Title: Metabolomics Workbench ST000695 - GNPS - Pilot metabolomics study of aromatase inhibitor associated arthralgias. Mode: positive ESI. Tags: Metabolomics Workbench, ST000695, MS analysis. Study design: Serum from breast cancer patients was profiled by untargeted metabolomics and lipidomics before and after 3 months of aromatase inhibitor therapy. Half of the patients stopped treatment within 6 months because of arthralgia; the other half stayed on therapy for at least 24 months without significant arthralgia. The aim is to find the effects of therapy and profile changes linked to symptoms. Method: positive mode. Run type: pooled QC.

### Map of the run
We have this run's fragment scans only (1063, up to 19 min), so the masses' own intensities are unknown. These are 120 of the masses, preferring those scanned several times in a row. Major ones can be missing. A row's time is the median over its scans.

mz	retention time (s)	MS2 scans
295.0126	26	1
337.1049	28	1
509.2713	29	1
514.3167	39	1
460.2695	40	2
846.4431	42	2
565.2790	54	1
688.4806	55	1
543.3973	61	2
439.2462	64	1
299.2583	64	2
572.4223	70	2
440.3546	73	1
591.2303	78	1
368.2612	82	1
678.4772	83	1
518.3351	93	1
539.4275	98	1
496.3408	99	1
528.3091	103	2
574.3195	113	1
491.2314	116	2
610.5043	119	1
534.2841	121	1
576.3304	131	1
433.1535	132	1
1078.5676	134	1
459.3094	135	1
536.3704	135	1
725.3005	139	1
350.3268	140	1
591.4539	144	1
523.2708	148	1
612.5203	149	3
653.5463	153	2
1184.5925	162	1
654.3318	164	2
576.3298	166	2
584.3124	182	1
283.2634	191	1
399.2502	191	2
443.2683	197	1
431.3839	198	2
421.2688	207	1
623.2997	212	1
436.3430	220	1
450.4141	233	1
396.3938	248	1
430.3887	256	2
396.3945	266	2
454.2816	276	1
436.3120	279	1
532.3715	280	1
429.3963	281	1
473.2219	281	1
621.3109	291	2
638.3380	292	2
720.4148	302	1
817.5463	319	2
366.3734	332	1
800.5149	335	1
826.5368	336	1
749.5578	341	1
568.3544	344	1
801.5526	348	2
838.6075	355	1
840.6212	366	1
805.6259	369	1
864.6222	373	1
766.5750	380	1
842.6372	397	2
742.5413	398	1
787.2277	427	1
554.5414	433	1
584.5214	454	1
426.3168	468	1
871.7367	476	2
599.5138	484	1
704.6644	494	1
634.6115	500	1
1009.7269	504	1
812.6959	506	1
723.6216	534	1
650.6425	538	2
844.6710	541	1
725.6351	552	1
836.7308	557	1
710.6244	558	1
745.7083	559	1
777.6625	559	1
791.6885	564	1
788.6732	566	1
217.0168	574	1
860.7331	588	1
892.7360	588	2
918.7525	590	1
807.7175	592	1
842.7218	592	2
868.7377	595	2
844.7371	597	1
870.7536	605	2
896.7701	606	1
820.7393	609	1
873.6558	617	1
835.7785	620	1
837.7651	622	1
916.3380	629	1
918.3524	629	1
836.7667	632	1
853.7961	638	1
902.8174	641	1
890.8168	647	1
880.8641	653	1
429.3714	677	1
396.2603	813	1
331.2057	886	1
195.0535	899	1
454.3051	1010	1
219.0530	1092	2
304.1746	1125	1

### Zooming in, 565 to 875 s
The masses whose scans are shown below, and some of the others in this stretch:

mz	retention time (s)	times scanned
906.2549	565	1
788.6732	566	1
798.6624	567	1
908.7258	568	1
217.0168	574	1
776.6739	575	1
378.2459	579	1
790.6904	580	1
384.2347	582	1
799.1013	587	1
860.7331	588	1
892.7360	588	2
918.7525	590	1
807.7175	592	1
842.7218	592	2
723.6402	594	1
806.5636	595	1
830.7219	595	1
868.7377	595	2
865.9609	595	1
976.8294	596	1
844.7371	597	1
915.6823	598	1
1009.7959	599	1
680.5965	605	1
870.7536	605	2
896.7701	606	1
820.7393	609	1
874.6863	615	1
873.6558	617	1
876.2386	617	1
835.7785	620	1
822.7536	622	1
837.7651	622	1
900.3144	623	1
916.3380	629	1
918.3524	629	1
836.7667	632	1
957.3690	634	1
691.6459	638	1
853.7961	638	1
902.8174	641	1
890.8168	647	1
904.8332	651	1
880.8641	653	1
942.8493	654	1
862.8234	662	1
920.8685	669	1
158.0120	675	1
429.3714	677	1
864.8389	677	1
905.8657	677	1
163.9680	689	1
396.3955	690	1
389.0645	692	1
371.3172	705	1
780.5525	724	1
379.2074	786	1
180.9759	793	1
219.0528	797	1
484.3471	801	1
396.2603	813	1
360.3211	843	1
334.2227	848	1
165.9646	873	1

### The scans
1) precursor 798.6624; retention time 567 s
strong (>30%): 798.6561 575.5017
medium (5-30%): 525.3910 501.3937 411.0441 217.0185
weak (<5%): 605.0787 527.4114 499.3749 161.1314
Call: Ion formula probably C50H88NO6+.
Peak formulas, by exact mass: m/z 798.6561 C50H88NO6+ precursor; m/z 575.5017 C37H67O4+; m/z 527.4114 C34H55O4+; m/z 525.3910 C34H53O4+; m/z 501.3937 C32H53O4+; m/z 499.3749 C32H51O4+; m/z 161.1314 C12H17+

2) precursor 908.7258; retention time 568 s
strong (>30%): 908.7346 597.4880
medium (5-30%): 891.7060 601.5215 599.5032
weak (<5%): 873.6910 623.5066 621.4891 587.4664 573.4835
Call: Likely formula C57H94O7 ([M+NH4]+, ion C57H98NO7+). Confidence 0.98.
Peak formulas, by exact mass: m/z 908.7346 C57H98NO7+ precursor; m/z 891.7060 C57H95O7+; m/z 873.6910 C57H93O6+; m/z 623.5066 C41H67O4+; m/z 621.4891 C41H65O4+; m/z 601.5215 C39H69O4+; m/z 599.5032 C39H67O4+; m/z 597.4880 C39H65O4+; m/z 587.4664 C37H63O5+; m/z 573.4835 C37H65O4+

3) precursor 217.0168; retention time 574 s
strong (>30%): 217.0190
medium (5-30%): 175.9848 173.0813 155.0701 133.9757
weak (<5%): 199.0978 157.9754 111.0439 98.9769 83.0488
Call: No confident formula. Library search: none.

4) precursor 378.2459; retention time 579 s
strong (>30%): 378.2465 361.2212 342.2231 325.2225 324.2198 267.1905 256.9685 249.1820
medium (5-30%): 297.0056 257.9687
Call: Neutral losses: NH3 to 361.2212. No confident formula. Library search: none.

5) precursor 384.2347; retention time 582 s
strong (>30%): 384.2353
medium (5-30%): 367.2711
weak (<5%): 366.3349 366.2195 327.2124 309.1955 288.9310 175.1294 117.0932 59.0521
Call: Ion formula C18H35NNaO6+; adduct and structure open. This ion alone may not settle the call.

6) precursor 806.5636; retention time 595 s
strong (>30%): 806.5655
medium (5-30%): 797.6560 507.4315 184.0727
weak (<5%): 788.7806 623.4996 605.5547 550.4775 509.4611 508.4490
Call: A weak lead: PC 38:6, C46H80NO8P, [M+H]+. This scan alone may not settle the call. Confidence 0.51.
Peak formulas, by exact mass: m/z 806.5655 C46H81NO8P+ precursor; m/z 509.4611 C35H59NO+•; m/z 184.0727 C5H15NO4P+

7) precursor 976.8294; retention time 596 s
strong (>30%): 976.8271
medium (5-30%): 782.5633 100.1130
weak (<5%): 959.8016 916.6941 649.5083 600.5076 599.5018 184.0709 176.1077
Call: Ion formula probably C63H110NO6+. Confidence 0.80.
Peak formulas, by exact mass: m/z 976.8271 C63H110NO6+ precursor; m/z 959.8016 C63H107O6+; m/z 649.5083 C42H67NO4+•; m/z 600.5076 C39H68O4+•; m/z 599.5018 C39H67O4+; m/z 176.1077 C11H14NO+

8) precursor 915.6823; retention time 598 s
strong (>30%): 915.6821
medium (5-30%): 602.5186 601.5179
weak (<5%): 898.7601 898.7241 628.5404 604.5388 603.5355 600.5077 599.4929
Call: Reads as siloxane background ion. This scan alone may not settle the call. Confidence 0.93.

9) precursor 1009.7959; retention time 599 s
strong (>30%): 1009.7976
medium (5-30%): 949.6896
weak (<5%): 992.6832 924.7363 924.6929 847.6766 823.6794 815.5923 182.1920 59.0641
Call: Ion formula probably C65H105N2O6+. This ion alone may not settle the call.

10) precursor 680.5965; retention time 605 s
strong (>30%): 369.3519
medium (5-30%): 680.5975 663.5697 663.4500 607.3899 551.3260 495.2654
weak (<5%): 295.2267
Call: Likely formula C45H74O3 ([M+NH4]+, ion C45H78NO3+). Confidence 1.00.
Peak formulas, by exact mass: m/z 680.5975 C45H78NO3+ precursor; m/z 663.5697 C45H75O3+; m/z 369.3519 C27H45+; m/z 295.2267 C18H31O3+

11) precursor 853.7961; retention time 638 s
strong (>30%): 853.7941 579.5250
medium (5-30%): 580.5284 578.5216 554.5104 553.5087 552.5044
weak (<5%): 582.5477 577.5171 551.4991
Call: No confident formula. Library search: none. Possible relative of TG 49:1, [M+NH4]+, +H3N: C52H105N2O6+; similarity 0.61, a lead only.

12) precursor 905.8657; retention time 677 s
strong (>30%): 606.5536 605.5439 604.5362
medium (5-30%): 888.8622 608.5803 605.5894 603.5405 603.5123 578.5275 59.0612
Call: Ion formula C57H113N2O5+; adduct and structure open. This ion alone may not settle the call.

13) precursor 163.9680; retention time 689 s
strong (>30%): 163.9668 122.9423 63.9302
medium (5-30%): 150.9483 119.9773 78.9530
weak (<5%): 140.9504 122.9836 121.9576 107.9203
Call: Reads as inorganic or metal-containing ion. Confidence 0.80.

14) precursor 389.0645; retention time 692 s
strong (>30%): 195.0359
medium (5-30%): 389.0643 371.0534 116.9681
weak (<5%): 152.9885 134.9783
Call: Possibly a dimer of the ion at 195.0359. Neutral losses: H2O to 371.0534. No confident formula. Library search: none.

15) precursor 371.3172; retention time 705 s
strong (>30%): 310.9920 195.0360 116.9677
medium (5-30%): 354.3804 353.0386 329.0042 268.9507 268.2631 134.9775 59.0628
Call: Ion formula probably C22H43O4+. The call may need more than this one scan. Some main peaks are unassigned, so the spectrum may be mixed.

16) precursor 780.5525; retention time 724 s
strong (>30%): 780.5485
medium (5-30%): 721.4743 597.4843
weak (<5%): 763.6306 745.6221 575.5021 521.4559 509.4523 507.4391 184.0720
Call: Ion formula probably C42H80NNaO8P+. The call may need more than this one scan. Confidence 0.60.
Peak formulas, by exact mass: m/z 780.5485 C42H80NNaO8P+ precursor; m/z 721.4743 C39H71NaO8P+; m/z 509.4523 C30H62NaO4+

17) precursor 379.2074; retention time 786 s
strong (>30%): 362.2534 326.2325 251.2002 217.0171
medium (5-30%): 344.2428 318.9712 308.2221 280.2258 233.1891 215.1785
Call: Ion formula probably C16H31N2O8+. The call may need more than this one scan. Some main peaks are unassigned, so the spectrum may be mixed.

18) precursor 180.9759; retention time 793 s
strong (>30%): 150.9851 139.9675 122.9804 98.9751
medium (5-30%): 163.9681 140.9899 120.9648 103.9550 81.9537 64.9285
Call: Reads as inorganic or metal-containing ion. Confidence 0.80.

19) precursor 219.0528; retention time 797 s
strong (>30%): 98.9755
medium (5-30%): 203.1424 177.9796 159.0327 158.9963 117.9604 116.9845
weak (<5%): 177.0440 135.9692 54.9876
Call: Reads as metal adduct ion. Confidence 0.60.

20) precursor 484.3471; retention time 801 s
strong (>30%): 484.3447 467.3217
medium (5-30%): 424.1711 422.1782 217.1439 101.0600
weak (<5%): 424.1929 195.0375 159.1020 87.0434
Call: Neutral losses: NH3 to 467.3217. Ranked ion formulas (unconfirmed): C23H50NO9+, score 0.64. Top candidate: [M+NH4]+ of C23H46O9. If C23H50NO9+: assigned product ions: 467.3217 C23H47O9+, 217.1439 C11H21O4+, 159.1020 C8H15O3+, 101.0600 C5H9O2+, 87.0434 C4H7O2+. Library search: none.

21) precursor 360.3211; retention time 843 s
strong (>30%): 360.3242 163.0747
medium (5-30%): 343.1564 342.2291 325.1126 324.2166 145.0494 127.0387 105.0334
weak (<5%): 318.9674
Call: Ranked ion formulas (unconfirmed): C19H42N3O3+, score 0.10. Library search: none.

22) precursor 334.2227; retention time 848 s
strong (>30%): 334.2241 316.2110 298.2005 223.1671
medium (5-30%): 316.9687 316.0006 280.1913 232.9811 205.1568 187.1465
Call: Ion formula probably C16H32NO6+. The call may need more than this one scan. Confidence 0.59.
Peak formulas, by exact mass: m/z 334.2241 C16H32NO6+ precursor; m/z 316.2110 C16H30NO5+; m/z 298.2005 C16H28NO4+; m/z 280.1913 C16H26NO3+

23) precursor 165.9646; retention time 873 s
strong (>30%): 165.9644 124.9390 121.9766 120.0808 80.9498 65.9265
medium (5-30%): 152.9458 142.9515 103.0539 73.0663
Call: Reads as inorganic or metal-containing ion. Confidence 0.80.

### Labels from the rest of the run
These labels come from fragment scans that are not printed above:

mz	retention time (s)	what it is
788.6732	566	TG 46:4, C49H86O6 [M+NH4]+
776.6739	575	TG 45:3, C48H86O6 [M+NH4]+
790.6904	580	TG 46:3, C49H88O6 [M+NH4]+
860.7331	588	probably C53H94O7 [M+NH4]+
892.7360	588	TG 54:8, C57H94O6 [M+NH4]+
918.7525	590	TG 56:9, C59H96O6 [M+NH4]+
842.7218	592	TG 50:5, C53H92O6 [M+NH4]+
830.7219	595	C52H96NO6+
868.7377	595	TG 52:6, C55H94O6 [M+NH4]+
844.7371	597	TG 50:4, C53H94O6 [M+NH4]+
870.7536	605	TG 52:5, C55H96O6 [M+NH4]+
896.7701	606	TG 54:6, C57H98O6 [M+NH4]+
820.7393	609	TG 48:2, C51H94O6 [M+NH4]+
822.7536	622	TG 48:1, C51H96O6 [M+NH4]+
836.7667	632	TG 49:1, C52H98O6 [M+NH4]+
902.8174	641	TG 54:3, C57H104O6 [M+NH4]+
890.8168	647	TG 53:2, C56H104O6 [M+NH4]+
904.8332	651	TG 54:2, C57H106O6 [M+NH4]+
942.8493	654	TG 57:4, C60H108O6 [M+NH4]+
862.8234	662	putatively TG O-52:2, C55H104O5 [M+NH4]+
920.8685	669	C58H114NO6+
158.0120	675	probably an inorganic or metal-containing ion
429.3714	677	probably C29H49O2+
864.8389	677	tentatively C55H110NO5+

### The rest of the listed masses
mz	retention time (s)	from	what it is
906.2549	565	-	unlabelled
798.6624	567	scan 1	tentatively C50H88NO6+
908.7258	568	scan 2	probably C57H94O7 [M+NH4]+
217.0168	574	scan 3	unlabelled
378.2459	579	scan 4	unlabelled
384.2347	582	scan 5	probably C18H35NNaO6+
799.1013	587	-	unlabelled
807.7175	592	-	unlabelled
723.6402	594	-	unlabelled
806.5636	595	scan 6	tentatively PC 38:6, C46H80NO8P [M+H]+
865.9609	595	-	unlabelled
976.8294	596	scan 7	tentatively C63H110NO6+
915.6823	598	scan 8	probably a siloxane background ion
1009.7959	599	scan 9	tentatively C65H105N2O6+
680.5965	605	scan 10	probably C45H74O3 [M+NH4]+
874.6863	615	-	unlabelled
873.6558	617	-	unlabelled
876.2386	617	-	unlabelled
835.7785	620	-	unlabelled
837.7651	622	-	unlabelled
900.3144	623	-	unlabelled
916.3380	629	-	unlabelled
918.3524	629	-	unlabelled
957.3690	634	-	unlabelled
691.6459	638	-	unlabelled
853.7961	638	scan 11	unlabelled
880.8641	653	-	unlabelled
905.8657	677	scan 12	probably C57H113N2O5+
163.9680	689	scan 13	probably an inorganic or metal-containing ion
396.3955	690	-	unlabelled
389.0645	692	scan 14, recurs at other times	unlabelled (perhaps background, or a peak's tail)
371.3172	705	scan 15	tentatively C22H43O4+ (the spectrum may be mixed)
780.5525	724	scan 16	tentatively C42H80NNaO8P+
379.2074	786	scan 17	tentatively C16H31N2O8+ (the spectrum may be mixed)
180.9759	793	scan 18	probably an inorganic or metal-containing ion
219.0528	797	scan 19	probably a metal adduct ion
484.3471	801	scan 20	unlabelled
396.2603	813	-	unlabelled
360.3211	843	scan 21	unlabelled
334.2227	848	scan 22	tentatively C16H32NO6+
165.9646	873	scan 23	probably an inorganic or metal-containing ion